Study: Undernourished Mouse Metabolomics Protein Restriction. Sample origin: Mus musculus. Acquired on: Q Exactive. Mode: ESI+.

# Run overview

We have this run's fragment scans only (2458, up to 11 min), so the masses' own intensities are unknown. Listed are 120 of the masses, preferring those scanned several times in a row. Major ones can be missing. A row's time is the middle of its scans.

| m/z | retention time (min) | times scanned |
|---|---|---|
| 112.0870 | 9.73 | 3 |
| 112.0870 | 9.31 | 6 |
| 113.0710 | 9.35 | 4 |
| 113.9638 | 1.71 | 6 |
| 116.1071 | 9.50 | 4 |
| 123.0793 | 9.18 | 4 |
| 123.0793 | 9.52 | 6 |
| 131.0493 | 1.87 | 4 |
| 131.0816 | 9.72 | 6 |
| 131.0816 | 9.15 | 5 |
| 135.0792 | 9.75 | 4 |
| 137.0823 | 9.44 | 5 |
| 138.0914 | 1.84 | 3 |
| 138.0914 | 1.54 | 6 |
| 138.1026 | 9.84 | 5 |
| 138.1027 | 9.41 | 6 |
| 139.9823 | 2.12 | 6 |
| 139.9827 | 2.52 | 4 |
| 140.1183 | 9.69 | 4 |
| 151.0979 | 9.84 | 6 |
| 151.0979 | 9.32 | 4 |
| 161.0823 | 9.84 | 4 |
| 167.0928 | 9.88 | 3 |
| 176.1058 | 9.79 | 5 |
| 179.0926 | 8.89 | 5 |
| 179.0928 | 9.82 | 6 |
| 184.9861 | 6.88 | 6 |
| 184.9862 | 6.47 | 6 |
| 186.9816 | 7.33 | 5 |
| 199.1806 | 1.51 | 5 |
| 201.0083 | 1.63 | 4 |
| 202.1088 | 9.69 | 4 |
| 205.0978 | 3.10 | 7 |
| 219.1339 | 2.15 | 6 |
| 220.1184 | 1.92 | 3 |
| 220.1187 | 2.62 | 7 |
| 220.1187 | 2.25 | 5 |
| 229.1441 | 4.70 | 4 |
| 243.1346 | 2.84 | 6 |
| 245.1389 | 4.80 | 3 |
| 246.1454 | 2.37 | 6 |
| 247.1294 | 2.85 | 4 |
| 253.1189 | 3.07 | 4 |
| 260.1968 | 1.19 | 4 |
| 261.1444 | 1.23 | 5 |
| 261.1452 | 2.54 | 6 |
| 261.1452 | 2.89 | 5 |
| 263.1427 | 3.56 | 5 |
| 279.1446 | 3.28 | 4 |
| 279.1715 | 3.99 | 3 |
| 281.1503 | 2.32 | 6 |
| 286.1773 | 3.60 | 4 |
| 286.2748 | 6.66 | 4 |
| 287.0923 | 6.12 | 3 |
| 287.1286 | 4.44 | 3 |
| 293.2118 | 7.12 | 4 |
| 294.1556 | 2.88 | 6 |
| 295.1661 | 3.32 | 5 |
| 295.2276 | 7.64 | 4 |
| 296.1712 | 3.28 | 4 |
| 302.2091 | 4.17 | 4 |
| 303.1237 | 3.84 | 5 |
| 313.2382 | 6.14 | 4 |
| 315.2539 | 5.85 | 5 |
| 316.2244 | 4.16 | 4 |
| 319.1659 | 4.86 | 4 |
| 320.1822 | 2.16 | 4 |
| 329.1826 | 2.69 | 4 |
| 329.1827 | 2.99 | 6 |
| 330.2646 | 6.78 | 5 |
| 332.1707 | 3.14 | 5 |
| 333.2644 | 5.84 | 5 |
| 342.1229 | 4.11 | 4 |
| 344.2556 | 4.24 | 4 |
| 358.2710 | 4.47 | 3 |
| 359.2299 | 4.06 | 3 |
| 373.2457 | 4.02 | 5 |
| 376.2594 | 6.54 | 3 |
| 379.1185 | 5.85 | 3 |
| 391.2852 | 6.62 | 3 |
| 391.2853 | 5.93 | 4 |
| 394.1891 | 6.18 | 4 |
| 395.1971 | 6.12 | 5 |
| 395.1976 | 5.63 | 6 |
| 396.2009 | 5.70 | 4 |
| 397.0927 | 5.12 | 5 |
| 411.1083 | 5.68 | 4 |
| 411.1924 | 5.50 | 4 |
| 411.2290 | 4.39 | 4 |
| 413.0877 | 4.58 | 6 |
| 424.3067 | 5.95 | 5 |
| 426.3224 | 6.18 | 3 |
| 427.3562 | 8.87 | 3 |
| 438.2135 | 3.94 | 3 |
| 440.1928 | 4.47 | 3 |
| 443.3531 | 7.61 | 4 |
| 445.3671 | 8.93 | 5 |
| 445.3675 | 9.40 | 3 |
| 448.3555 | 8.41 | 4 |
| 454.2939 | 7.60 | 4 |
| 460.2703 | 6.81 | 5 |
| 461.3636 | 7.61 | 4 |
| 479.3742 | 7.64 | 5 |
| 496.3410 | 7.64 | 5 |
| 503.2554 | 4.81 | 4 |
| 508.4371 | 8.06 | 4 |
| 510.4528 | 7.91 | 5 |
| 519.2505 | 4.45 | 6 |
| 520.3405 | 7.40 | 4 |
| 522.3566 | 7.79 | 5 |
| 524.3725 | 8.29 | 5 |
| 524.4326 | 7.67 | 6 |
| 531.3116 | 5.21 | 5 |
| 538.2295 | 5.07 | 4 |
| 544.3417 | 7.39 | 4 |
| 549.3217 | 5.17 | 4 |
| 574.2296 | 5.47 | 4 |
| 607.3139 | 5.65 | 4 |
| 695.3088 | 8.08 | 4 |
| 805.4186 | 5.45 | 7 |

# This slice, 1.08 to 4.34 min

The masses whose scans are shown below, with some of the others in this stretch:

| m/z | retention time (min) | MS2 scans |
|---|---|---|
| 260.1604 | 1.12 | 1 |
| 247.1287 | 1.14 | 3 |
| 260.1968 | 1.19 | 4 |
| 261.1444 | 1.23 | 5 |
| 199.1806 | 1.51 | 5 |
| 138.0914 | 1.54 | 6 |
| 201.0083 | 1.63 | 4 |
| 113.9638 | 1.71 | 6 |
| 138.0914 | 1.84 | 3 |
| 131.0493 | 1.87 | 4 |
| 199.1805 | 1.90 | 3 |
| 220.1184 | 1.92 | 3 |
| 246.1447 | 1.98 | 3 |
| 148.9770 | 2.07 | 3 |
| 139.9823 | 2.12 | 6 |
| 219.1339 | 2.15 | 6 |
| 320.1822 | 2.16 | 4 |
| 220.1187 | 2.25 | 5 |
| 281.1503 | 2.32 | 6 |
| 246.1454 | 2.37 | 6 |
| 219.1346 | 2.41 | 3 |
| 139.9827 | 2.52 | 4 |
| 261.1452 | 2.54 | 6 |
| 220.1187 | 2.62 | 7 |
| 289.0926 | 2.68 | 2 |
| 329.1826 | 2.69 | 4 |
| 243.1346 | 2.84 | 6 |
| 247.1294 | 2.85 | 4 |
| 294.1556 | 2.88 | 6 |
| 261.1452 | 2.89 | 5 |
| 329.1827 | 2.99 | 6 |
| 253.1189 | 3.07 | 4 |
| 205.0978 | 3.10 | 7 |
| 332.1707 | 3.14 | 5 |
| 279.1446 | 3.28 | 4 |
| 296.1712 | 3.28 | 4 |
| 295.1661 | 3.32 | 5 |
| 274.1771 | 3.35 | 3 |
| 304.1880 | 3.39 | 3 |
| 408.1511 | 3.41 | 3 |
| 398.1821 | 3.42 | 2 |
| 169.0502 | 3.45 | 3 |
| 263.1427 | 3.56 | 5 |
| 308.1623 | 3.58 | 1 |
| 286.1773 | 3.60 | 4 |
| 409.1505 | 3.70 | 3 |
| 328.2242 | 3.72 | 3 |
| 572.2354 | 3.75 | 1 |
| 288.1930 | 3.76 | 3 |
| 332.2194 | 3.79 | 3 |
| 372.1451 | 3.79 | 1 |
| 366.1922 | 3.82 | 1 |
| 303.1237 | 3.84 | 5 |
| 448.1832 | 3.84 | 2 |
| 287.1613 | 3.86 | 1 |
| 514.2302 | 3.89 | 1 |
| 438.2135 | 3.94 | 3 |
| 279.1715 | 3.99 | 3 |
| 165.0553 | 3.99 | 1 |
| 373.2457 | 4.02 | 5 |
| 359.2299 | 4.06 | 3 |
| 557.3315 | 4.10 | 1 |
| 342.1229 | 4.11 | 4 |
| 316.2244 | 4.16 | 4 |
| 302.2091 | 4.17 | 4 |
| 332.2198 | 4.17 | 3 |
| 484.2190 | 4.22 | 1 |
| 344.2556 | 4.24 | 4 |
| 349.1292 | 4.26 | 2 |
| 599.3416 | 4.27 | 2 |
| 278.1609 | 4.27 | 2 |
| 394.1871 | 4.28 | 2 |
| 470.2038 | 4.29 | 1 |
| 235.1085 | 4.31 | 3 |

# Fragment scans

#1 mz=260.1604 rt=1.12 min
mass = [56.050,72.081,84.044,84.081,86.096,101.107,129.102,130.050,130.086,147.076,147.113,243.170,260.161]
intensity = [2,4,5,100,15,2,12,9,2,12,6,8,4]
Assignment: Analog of Lysylvaline (CC(C)C(NC(=O)C(N)CCCCN)C(=O)O); mass difference +13.9793, +O -H2. Likely C11H21N3O4, observed as [M+H]+. The link is tentative.
Annotated peaks: m/z 56.050 C3H6N+; m/z 72.081 C4H10N+; m/z 84.044 C4H6NO+; m/z 84.081 C5H10N+; m/z 86.096 C5H12N+; m/z 101.107 C5H13N2+; m/z 129.102 C6H13N2O+; m/z 130.050 C5H8NO3+; m/z 130.086 C6H12NO2+; m/z 147.113 C6H15N2O2+; m/z 260.161 C11H22N3O4+ (precursor)

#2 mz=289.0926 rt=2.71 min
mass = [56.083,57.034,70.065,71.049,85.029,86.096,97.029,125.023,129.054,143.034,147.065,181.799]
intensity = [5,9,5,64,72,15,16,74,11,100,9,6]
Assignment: Ion C12H17O8+; neutral C12H16O8, RDBE 5; structure open.
Annotated peaks: m/z 57.034 C3H5O+; m/z 71.049 C4H7O+; m/z 85.029 C4H5O2+; m/z 97.029 C5H5O2+; m/z 125.023 C6H5O3+; m/z 129.054 C6H9O3+; m/z 143.034 C6H7O4+; m/z 147.065 C6H11O4+

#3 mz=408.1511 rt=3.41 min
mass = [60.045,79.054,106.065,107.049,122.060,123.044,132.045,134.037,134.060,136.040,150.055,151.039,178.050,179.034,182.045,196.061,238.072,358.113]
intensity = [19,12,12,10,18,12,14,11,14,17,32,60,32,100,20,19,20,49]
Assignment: Ion formula C16H26NO11+; adduct and structure open. Estimated probability 0.99. Class: Organooxygen compounds.
Annotated peaks: m/z 60.045 C2H6NO+; m/z 79.054 C6H7+; m/z 106.065 C7H8N+; m/z 107.049 C7H7O+; m/z 122.060 C7H8NO+; m/z 123.044 C7H7O2+; m/z 132.045 C8H6NO+; m/z 134.037 C8H6O2+•; m/z 134.060 C8H8NO+; m/z 136.040 C7H6NO2+; m/z 150.055 C8H8NO2+; m/z 151.039 C8H7O3+; m/z 178.050 C9H8NO3+; m/z 179.034 C9H7O4+; m/z 182.045 C8H8NO4+; m/z 196.061 C9H10NO4+; m/z 358.113 C15H20NO9+

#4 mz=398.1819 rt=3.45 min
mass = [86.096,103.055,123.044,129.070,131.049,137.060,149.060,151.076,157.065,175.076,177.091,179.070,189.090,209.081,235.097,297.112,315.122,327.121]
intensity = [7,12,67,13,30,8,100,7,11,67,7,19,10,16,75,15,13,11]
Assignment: C19H28NO8+; most likely C19H24O8 as [M+NH4]+. No structure assigned. Estimated probability 0.99.
Annotated peaks: m/z 103.055 C8H7+; m/z 123.044 C7H7O2+; m/z 129.070 C10H9+; m/z 131.049 C9H7O+; m/z 137.060 C8H9O2+; m/z 149.060 C9H9O2+; m/z 151.076 C9H11O2+; m/z 157.065 C11H9O+; m/z 175.076 C11H11O2+; m/z 177.091 C11H13O2+; m/z 179.070 C10H11O3+; m/z 189.090 C12H13O2+; m/z 209.081 C11H13O4+; m/z 235.097 C13H15O4+; m/z 297.112 C18H17O4+; m/z 315.122 C18H19O5+

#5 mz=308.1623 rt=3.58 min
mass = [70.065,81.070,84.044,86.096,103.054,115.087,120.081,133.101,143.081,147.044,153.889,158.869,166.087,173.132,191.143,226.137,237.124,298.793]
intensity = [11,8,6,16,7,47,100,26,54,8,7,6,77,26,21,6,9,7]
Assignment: C15H22N3O4+; most likely C15H21N3O4 as [M+H]+. No structure assigned. Estimated probability 0.94.
Annotated peaks: m/z 70.065 C4H8N+; m/z 81.070 C6H9+; m/z 84.044 C4H6NO+; m/z 86.096 C5H12N+; m/z 103.054 C8H7+; m/z 115.087 C5H11N2O+; m/z 120.081 C8H10N+; m/z 133.101 C10H13+; m/z 143.081 C6H11N2O2+; m/z 147.044 C9H7O2+; m/z 166.087 C9H12NO2+; m/z 173.132 C13H17+; m/z 191.143 C13H19O+; m/z 237.124 C12H17N2O3+ (C3H5NO lost)

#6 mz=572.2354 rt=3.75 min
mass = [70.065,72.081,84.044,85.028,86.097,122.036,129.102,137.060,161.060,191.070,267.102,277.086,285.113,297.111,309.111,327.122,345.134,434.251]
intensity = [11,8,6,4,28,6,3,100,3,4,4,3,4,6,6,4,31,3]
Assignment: Ion formula C26H38NO13+; adduct and structure open. Estimated probability 1.00.
Annotated peaks: m/z 137.060 C8H9O2+; m/z 191.070 C11H11O3+; m/z 267.102 C17H15O3+; m/z 285.113 C17H17O4+; m/z 297.111 C18H17O4+; m/z 345.134 C19H21O6+

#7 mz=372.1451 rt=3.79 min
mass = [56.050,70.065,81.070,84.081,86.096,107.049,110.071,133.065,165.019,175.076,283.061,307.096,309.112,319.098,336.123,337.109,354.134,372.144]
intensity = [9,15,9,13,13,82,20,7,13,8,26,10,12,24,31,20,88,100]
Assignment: C20H22NO6+; most likely C20H21NO6 as [M+H]+. No structure assigned. Estimated probability 0.72.
Annotated peaks: m/z 56.050 C3H6N+; m/z 70.065 C4H8N+; m/z 81.070 C6H9+; m/z 84.081 C5H10N+; m/z 86.096 C5H12N+; m/z 107.049 C7H7O+; m/z 133.065 C9H9O+; m/z 165.019 C8H5O4+; m/z 175.076 C11H11O2+; m/z 283.061 C16H11O5+ (C4H11NO lost); m/z 307.096 C19H15O4+; m/z 309.112 C19H17O4+ (CH5NO2 lost); m/z 319.098 C20H15O4+ (2 H2O + NH3 lost); m/z 336.123 C20H18NO4+ (2 H2O lost); m/z 337.109 C20H17O5+ (H2O + NH3 lost); m/z 354.134 C20H20NO5+ (H2O lost); m/z 372.144 C20H22NO6+ (precursor)
Chance of each structure for C20H21NO6 [M+H]+: 0.18 O=C1c2c(cc(O)c(C3CCCCN3)c2O)OC(c2ccc(O)cc2)C1O (in silico); 0.82 none of these

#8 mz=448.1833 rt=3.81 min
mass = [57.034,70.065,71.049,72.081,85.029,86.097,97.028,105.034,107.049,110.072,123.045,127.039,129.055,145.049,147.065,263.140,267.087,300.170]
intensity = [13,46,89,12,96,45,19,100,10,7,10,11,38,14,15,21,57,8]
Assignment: Ion formula C19H30NO11+; adduct and structure open. Estimated probability 0.99. Class: Organooxygen compounds.
Annotated peaks: m/z 57.034 C3H5O+; m/z 71.049 C4H7O+; m/z 85.029 C4H5O2+; m/z 97.028 C5H5O2+; m/z 105.034 C7H5O+; m/z 107.049 C7H7O+; m/z 123.045 C7H7O2+; m/z 127.039 C6H7O3+; m/z 129.055 C6H9O3+; m/z 145.049 C6H9O4+; m/z 147.065 C6H11O4+; m/z 267.087 C13H15O6+

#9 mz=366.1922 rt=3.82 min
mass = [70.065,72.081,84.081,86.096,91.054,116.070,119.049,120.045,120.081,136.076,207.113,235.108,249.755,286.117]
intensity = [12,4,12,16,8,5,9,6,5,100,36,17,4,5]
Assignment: Tentative composition C19H28NO6+. This spectrum alone may not be enough to confirm it. Estimated probability 0.66.
Annotated peaks: m/z 70.065 C4H8N+; m/z 72.081 C4H10N+; m/z 84.081 C5H10N+; m/z 86.096 C5H12N+; m/z 91.054 C7H7+; m/z 116.070 C5H10NO2+; m/z 119.049 C8H7O+; m/z 120.045 C7H6NO+; m/z 120.081 C8H10N+; m/z 136.076 C8H10NO+
Chance of each structure for C19H27NO6 [M+H]+: 0.28 Harzianic acid, CCCC=CC=CC(O)=C1C(=O)C(CC(O)(C(=O)O)C(C)C)N(C)C1=O; 0.72 none of these

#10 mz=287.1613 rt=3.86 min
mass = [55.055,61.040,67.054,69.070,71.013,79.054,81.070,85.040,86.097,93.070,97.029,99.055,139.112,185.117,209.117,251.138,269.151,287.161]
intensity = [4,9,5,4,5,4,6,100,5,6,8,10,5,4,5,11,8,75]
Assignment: Tentative composition C13H23N2O5+. Estimated probability 0.72.
Annotated peaks: m/z 55.055 C4H7+; m/z 67.054 C5H7+; m/z 69.070 C5H9+; m/z 71.013 C3H3O2+; m/z 79.054 C6H7+; m/z 81.070 C6H9+; m/z 85.040 C3H5N2O+; m/z 86.097 C5H12N+; m/z 93.070 C7H9+; m/z 97.029 C5H5O2+; m/z 99.055 C4H7N2O+; m/z 139.112 C9H15O+; m/z 209.117 C12H17O3+ (CH6N2O2 lost); m/z 251.138 C13H19N2O3+ (2 H2O lost); m/z 269.151 C13H21N2O4+ (H2O lost); m/z 287.161 C13H23N2O5+ (precursor)

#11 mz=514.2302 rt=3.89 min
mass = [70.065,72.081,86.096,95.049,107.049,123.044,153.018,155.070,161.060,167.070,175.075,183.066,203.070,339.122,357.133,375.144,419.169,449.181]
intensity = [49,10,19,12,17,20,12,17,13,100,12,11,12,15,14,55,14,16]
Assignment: Ion formula C24H36NO11+; adduct and structure open. Estimated probability 0.98.
Annotated peaks: m/z 95.049 C6H7O+; m/z 107.049 C7H7O+; m/z 123.044 C7H7O2+; m/z 153.018 C7H5O4+; m/z 155.070 C8H11O3+; m/z 161.060 C10H9O2+; m/z 167.070 C9H11O3+; m/z 175.075 C11H11O2+; m/z 183.066 C9H11O4+; m/z 203.070 C12H11O3+; m/z 419.169 C22H27O8+; m/z 449.181 C23H29O9+

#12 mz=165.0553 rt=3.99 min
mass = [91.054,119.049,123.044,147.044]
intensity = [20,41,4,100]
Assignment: Ion formula C9H9O3+; adduct and structure open. Estimated probability 1.00. Class: Cinnamic acids and derivatives.
Annotated peaks: m/z 91.054 C7H7+ (C2H2O3 lost); m/z 119.049 C8H7O+ (CH2O2 lost); m/z 123.044 C7H7O2+ (C2H2O lost); m/z 147.044 C9H7O2+ (H2O lost)

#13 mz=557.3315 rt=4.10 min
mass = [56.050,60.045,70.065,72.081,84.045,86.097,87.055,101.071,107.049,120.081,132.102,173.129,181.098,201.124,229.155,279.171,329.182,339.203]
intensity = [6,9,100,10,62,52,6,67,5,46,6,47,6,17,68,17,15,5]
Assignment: C25H45N6O8+; most likely C25H44N6O8 as [M+H]+. No structure assigned. Estimated probability 0.90.
Annotated peaks: m/z 56.050 C3H6N+; m/z 60.045 C2H6NO+; m/z 70.065 C4H8N+; m/z 72.081 C4H10N+; m/z 84.045 C4H6NO+; m/z 86.097 C5H12N+; m/z 87.055 C3H7N2O+; m/z 101.071 C4H9N2O+; m/z 107.049 C7H7O+; m/z 120.081 C8H10N+; m/z 132.102 C6H14NO2+; m/z 173.129 C8H17N2O2+; m/z 181.098 C9H13N2O2+; m/z 201.124 C9H17N2O3+; m/z 229.155 C11H21N2O3+; m/z 279.171 C15H23N2O3+; m/z 329.182 C14H25N4O5+

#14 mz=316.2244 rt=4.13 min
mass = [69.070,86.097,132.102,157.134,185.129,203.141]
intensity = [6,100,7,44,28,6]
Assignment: C15H30N3O4+; most likely C15H29N3O4 as [M+H]+. No structure assigned. Estimated probability 0.98.
Annotated peaks: m/z 69.070 C5H9+; m/z 86.097 C5H12N+; m/z 132.102 C6H14NO2+; m/z 157.134 C8H17N2O+; m/z 185.129 C9H17N2O2+
Chance of each structure for C15H29N3O4 [M+H]+: 0.08 Ala-Ile-Ile, CCC(C)C(NC(=O)C(NC(=O)C(C)N)C(C)CC)C(=O)O; 0.06 Ala-Ile-Leu, CCC(C)C(NC(=O)C(C)N)C(=O)NC(CC(C)C)C(=O)O; 0.05 Ala-Leu-Ile, CCC(C)C(NC(=O)C(CC(C)C)NC(=O)C(C)N)C(=O)O; 0.03 Ala-Leu-Leu, CC(C)CC(NC(=O)C(CC(C)C)NC(=O)C(C)N)C(=O)O; 0.78 none of these

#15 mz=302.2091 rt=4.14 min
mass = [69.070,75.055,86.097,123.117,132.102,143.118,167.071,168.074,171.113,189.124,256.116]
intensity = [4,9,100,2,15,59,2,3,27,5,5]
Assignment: C14H28N3O4+; most likely C14H27N3O4 as [M+H]+. No structure assigned. Estimated probability 0.98.
Annotated peaks: m/z 69.070 C5H9+; m/z 75.055 C2H7N2O+; m/z 86.097 C5H12N+; m/z 132.102 C6H14NO2+; m/z 143.118 C7H15N2O+; m/z 171.113 C8H15N2O2+; m/z 189.124 C8H17N2O3+
Chance of each structure for C14H27N3O4 [M+H]+: 0.17 Gly-Ile-Ile, CCC(C)C(NC(=O)C(NC(=O)CN)C(C)CC)C(=O)O; 0.05 Gly-Leu-Ile, CCC(C)C(NC(=O)C(CC(C)C)NC(=O)CN)C(=O)O; 0.04 Gly-Ile-Leu, CCC(C)C(NC(=O)CN)C(=O)NC(CC(C)C)C(=O)O; 0.74 none of these

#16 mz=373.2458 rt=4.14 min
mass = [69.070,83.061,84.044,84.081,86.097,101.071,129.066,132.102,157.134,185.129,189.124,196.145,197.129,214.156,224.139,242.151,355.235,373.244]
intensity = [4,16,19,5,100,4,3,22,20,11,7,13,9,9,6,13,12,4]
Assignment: C17H33N4O5+; most likely C17H32N4O5 as [M+H]+. No structure assigned. Estimated probability 0.89.
Annotated peaks: m/z 83.061 C4H7N2+; m/z 84.044 C4H6NO+; m/z 84.081 C5H10N+; m/z 86.097 C5H12N+; m/z 132.102 C6H14NO2+; m/z 157.134 C8H17N2O+; m/z 185.129 C9H17N2O2+; m/z 189.124 C8H17N2O3+; m/z 196.145 C10H18N3O+; m/z 197.129 C10H17N2O2+; m/z 214.156 C10H20N3O2+; m/z 224.139 C11H18N3O2+; m/z 242.151 C11H20N3O3+; m/z 355.235 C17H31N4O4+ (H2O lost); m/z 373.244 C17H33N4O5+ (precursor)

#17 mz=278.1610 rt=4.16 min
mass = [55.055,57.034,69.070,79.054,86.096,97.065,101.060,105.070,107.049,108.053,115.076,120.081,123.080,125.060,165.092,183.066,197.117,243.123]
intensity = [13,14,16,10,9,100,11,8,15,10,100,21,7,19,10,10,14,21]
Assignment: Ion formula C12H24NO6+; adduct and structure open. Estimated probability 0.98.
Annotated peaks: m/z 55.055 C4H7+; m/z 57.034 C3H5O+; m/z 69.070 C5H9+; m/z 79.054 C6H7+; m/z 97.065 C6H9O+; m/z 101.060 C5H9O2+; m/z 105.070 C8H9+; m/z 107.049 C7H7O+; m/z 115.076 C6H11O2+; m/z 123.080 C8H11O+; m/z 125.060 C7H9O2+; m/z 165.092 C10H13O2+; m/z 183.066 C9H11O4+; m/z 197.117 C11H17O3+; m/z 243.123 C12H19O5+ (H2O + NH3 lost)

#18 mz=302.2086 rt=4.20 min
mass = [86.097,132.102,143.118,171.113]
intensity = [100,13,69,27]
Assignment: C14H28N3O4+; most likely C14H27N3O4 as [M+H]+. No structure assigned. Estimated probability 0.99.
Annotated peaks: m/z 86.097 C5H12N+; m/z 132.102 C6H14NO2+; m/z 143.118 C7H15N2O+; m/z 171.113 C8H15N2O2+
Chance of each structure for C14H27N3O4 [M+H]+: 0.17 Gly-Ile-Ile, CCC(C)C(NC(=O)C(NC(=O)CN)C(C)CC)C(=O)O; 0.05 Gly-Leu-Ile, CCC(C)C(NC(=O)C(CC(C)C)NC(=O)CN)C(=O)O; 0.04 Gly-Ile-Leu, CCC(C)C(NC(=O)CN)C(=O)NC(CC(C)C)C(=O)O; 0.74 none of these

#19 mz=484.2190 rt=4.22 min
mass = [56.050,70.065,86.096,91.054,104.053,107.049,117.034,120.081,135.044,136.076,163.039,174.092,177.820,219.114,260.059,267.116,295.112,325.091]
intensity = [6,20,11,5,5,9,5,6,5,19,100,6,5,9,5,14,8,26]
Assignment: Ion formula C23H34NO10+; adduct and structure open. Estimated probability 0.98. Class: Cinnamic acids and derivatives.
Annotated peaks: m/z 91.054 C7H7+; m/z 107.049 C7H7O+; m/z 117.034 C8H5O+; m/z 135.044 C8H7O2+; m/z 163.039 C9H7O3+; m/z 174.092 C11H12NO+; m/z 325.091 C15H17O8+

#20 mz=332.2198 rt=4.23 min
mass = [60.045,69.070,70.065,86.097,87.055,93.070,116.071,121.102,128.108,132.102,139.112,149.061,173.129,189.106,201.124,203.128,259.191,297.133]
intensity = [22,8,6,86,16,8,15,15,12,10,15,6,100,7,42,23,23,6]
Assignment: C15H30N3O5+; most likely C15H29N3O5 as [M+H]+. No structure assigned. Estimated probability 0.93.
Annotated peaks: m/z 60.045 C2H6NO+; m/z 69.070 C5H9+; m/z 70.065 C4H8N+; m/z 86.097 C5H12N+; m/z 87.055 C3H7N2O+; m/z 93.070 C7H9+; m/z 116.071 C5H10NO2+; m/z 121.102 C9H13+; m/z 128.108 C7H14NO+; m/z 132.102 C6H14NO2+; m/z 139.112 C9H15O+; m/z 149.061 C9H9O2+; m/z 173.129 C8H17N2O2+; m/z 201.124 C9H17N2O3+; m/z 203.128 C10H19O4+; m/z 259.191 C14H27O4+ (CH3N3O lost)

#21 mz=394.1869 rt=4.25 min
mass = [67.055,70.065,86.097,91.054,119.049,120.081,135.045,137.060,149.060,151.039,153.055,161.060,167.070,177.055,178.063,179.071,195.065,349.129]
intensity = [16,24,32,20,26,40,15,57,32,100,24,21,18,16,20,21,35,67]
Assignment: Ion formula C20H28NO7+; adduct and structure open. Estimated probability 1.00.
Annotated peaks: m/z 67.055 C5H7+; m/z 91.054 C7H7+; m/z 119.049 C8H7O+; m/z 135.045 C8H7O2+; m/z 137.060 C8H9O2+; m/z 149.060 C9H9O2+; m/z 151.039 C8H7O3+; m/z 153.055 C8H9O3+; m/z 161.060 C10H9O2+; m/z 167.070 C9H11O3+; m/z 177.055 C10H9O3+; m/z 178.063 C10H10O3+•; m/z 179.071 C10H11O3+; m/z 195.065 C10H11O4+; m/z 349.129 C18H21O7+ (C2H7N lost)

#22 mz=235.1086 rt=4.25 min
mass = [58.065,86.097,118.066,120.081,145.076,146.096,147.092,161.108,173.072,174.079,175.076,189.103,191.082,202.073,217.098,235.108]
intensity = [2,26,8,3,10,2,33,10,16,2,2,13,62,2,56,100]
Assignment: Ion formula C12H15N2O3+; adduct and structure open. Estimated probability 1.00.
Annotated peaks: m/z 118.066 C8H8N+; m/z 120.081 C8H10N+; m/z 145.076 C9H9N2+ (C3H6O3 lost); m/z 147.092 C9H11N2+ (C3H4O3 lost); m/z 161.108 C10H13N2+ (C2H2O3 lost); m/z 173.072 C10H9N2O+ (C2H6O2 lost); m/z 189.103 C11H13N2O+ (CH2O2 lost); m/z 191.082 C10H11N2O2+ (C2H4O lost); m/z 217.098 C12H13N2O2+ (H2O lost); m/z 235.108 C12H15N2O3+ (precursor)

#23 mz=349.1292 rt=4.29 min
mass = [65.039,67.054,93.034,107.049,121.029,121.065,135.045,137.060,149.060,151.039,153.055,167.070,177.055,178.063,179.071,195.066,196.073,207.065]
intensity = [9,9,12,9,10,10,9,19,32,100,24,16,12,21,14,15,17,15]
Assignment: Ion formula C18H21O7+; adduct and structure open. Estimated probability 1.00.
Annotated peaks: m/z 65.039 C5H5+; m/z 67.054 C5H7+; m/z 93.034 C6H5O+; m/z 107.049 C7H7O+; m/z 121.029 C7H5O2+; m/z 121.065 C8H9O+; m/z 135.045 C8H7O2+; m/z 137.060 C8H9O2+; m/z 149.060 C9H9O2+; m/z 151.039 C8H7O3+; m/z 153.055 C8H9O3+; m/z 167.070 C9H11O3+; m/z 177.055 C10H9O3+; m/z 178.063 C10H10O3+•; m/z 179.071 C10H11O3+; m/z 195.066 C10H11O4+; m/z 196.073 C10H12O4+•; m/z 207.065 C11H11O4+

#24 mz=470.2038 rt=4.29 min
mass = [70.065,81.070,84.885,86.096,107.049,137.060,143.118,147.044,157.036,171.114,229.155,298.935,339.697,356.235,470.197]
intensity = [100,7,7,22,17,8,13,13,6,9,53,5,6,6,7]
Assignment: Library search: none. No confident formula. By mass alone: 107.049 C7H7O+, 86.096 C5H12N+, 81.070 C6H9+, 70.065 C4H8N+.

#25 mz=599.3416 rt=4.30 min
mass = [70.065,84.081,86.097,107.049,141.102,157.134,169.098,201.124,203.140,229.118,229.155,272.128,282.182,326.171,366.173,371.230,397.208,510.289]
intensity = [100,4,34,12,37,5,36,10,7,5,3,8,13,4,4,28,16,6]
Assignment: C27H47N6O9+; most likely C27H46N6O9 as [M+H]+. No structure assigned. Estimated probability 0.98. Class: Polypeptides.
Annotated peaks: m/z 70.065 C4H8N+; m/z 86.097 C5H12N+; m/z 107.049 C7H7O+; m/z 141.102 C7H13N2O+; m/z 157.134 C8H17N2O+; m/z 169.098 C8H13N2O2+; m/z 201.124 C9H17N2O3+; m/z 203.140 C9H19N2O3+; m/z 229.118 C10H17N2O4+; m/z 272.128 C16H18NO3+; m/z 282.182 C14H24N3O3+; m/z 397.208 C18H29N4O6+

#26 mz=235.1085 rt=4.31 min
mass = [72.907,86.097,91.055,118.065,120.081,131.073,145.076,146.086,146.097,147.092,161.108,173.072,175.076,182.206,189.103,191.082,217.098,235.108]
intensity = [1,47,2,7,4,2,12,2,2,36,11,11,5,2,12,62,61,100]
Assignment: Ion formula C12H15N2O3+; adduct and structure open. Estimated probability 1.00.
Annotated peaks: m/z 118.065 C8H8N+; m/z 120.081 C8H10N+; m/z 145.076 C9H9N2+ (C3H6O3 lost); m/z 147.092 C9H11N2+ (C3H4O3 lost); m/z 161.108 C10H13N2+ (C2H2O3 lost); m/z 173.072 C10H9N2O+ (C2H6O2 lost); m/z 175.076 C11H11O2+ (CH4N2O lost); m/z 189.103 C11H13N2O+ (CH2O2 lost); m/z 191.082 C10H11N2O2+ (C2H4O lost); m/z 217.098 C12H13N2O2+ (H2O lost); m/z 235.108 C12H15N2O3+ (precursor)

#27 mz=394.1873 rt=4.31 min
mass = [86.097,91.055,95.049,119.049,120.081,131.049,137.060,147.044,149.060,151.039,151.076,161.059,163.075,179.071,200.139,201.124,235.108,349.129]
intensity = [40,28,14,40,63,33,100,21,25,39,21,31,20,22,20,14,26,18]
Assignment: Ion formula C20H28NO7+; adduct and structure open. Estimated probability 1.00.
Annotated peaks: m/z 91.055 C7H7+; m/z 95.049 C6H7O+; m/z 119.049 C8H7O+; m/z 131.049 C9H7O+; m/z 137.060 C8H9O2+; m/z 147.044 C9H7O2+; m/z 149.060 C9H9O2+; m/z 151.039 C8H7O3+; m/z 151.076 C9H11O2+; m/z 161.059 C10H9O2+; m/z 163.075 C10H11O2+; m/z 179.071 C10H11O3+; m/z 349.129 C18H21O7+ (C2H7N lost)

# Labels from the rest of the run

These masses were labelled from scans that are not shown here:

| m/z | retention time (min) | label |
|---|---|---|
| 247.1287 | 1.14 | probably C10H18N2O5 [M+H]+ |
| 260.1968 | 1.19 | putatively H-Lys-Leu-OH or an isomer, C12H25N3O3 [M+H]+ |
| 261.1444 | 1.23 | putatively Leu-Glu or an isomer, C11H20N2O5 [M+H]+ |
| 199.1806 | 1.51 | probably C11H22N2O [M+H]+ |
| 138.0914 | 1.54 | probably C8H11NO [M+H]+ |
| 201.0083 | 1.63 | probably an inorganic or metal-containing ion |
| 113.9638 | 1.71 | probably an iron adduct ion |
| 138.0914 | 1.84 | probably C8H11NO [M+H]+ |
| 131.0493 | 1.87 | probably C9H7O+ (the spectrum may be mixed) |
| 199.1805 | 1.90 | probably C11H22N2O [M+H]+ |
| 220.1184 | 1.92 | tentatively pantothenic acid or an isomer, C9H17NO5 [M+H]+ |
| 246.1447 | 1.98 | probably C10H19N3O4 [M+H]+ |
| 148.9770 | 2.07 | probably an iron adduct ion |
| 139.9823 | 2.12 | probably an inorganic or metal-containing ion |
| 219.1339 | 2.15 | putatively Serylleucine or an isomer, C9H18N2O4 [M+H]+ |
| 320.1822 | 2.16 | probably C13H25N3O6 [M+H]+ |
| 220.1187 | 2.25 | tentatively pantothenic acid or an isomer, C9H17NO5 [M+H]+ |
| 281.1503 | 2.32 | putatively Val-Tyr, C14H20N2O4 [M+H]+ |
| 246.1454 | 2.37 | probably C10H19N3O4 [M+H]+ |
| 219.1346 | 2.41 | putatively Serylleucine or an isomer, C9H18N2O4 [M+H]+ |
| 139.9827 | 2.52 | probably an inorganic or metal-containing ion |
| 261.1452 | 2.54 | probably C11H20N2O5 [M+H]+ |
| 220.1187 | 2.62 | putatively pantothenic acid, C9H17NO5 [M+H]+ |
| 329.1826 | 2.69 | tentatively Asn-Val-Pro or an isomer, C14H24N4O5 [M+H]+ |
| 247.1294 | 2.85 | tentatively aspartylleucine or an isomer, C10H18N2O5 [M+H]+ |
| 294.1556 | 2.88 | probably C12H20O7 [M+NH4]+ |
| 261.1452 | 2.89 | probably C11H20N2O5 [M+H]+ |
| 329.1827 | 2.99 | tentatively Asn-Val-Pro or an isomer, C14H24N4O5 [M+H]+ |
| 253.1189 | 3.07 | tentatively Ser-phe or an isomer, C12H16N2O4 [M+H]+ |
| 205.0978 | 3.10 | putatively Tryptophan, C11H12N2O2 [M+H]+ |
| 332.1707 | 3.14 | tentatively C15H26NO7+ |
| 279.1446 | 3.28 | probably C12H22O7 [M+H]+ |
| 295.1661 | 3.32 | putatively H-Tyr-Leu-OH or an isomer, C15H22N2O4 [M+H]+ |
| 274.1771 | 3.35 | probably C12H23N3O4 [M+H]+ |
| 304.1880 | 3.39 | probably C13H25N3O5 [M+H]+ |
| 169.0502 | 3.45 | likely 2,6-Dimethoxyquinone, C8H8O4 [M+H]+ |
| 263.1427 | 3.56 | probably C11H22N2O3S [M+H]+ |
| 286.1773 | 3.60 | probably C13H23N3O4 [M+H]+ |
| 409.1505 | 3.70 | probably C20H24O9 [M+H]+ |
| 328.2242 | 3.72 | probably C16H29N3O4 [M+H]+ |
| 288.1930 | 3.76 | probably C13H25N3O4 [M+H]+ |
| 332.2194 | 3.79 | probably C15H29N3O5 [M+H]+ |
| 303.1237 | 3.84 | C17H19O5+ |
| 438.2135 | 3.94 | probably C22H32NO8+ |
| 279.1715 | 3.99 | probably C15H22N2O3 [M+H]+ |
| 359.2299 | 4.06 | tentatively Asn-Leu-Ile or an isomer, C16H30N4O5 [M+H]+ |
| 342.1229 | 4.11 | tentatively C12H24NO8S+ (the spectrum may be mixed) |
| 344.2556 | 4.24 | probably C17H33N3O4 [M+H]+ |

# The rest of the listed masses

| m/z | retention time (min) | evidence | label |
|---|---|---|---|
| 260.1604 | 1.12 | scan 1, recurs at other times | probably C11H21N3O4 [M+H]+ (perhaps background, or a peak's tail) |
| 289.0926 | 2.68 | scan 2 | C12H17O8+ |
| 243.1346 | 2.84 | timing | probably [M+H-H2O]+ of the molecule that gives 261.1452 (C11H20N2O5) |
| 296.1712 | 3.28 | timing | probably [M+NH4]+ of the molecule that gives 279.1446 (C12H22O7) |
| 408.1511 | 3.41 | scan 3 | C16H26NO11+ |
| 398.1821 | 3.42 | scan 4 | probably C19H24O8 [M+NH4]+ |
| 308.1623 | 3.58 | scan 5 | probably C15H21N3O4 [M+H]+ |
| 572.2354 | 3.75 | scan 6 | C26H38NO13+ |
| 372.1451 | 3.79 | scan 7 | probably C20H21NO6 [M+H]+ |
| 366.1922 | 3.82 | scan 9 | tentatively C19H28NO6+ |
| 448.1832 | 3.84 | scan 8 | C19H30NO11+ |
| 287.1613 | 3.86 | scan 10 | tentatively C13H23N2O5+ |
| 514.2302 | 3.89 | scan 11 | C24H36NO11+ |
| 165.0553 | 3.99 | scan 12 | C9H9O3+ |
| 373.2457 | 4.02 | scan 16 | probably C17H32N4O5 [M+H]+ |
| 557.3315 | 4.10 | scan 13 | probably C25H44N6O8 [M+H]+ |
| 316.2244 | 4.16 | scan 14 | probably C15H29N3O4 [M+H]+ |
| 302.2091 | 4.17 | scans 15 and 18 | probably C14H27N3O4 [M+H]+ |
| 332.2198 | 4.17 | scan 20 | probably C15H29N3O5 [M+H]+ |
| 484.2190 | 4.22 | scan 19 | C23H34NO10+ |
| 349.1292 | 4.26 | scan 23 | C18H21O7+ |
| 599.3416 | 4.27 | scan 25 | probably C27H46N6O9 [M+H]+ |
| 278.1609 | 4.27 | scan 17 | C12H24NO6+ |
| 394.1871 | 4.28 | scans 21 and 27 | C20H28NO7+ |
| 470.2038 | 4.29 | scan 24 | unlabelled |
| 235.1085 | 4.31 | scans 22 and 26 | C12H15N2O3+ |

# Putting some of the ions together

- At 2.89 min, 2 masses probably come from one molecule, C11H20N2O5: 261.1452 [M+H]+ and 243.1346 [M+H-H2O]+.
- At 3.28 min, 2 masses probably come from one molecule, C12H22O7: 279.1446 [M+H]+ and 296.1712 [M+NH4]+.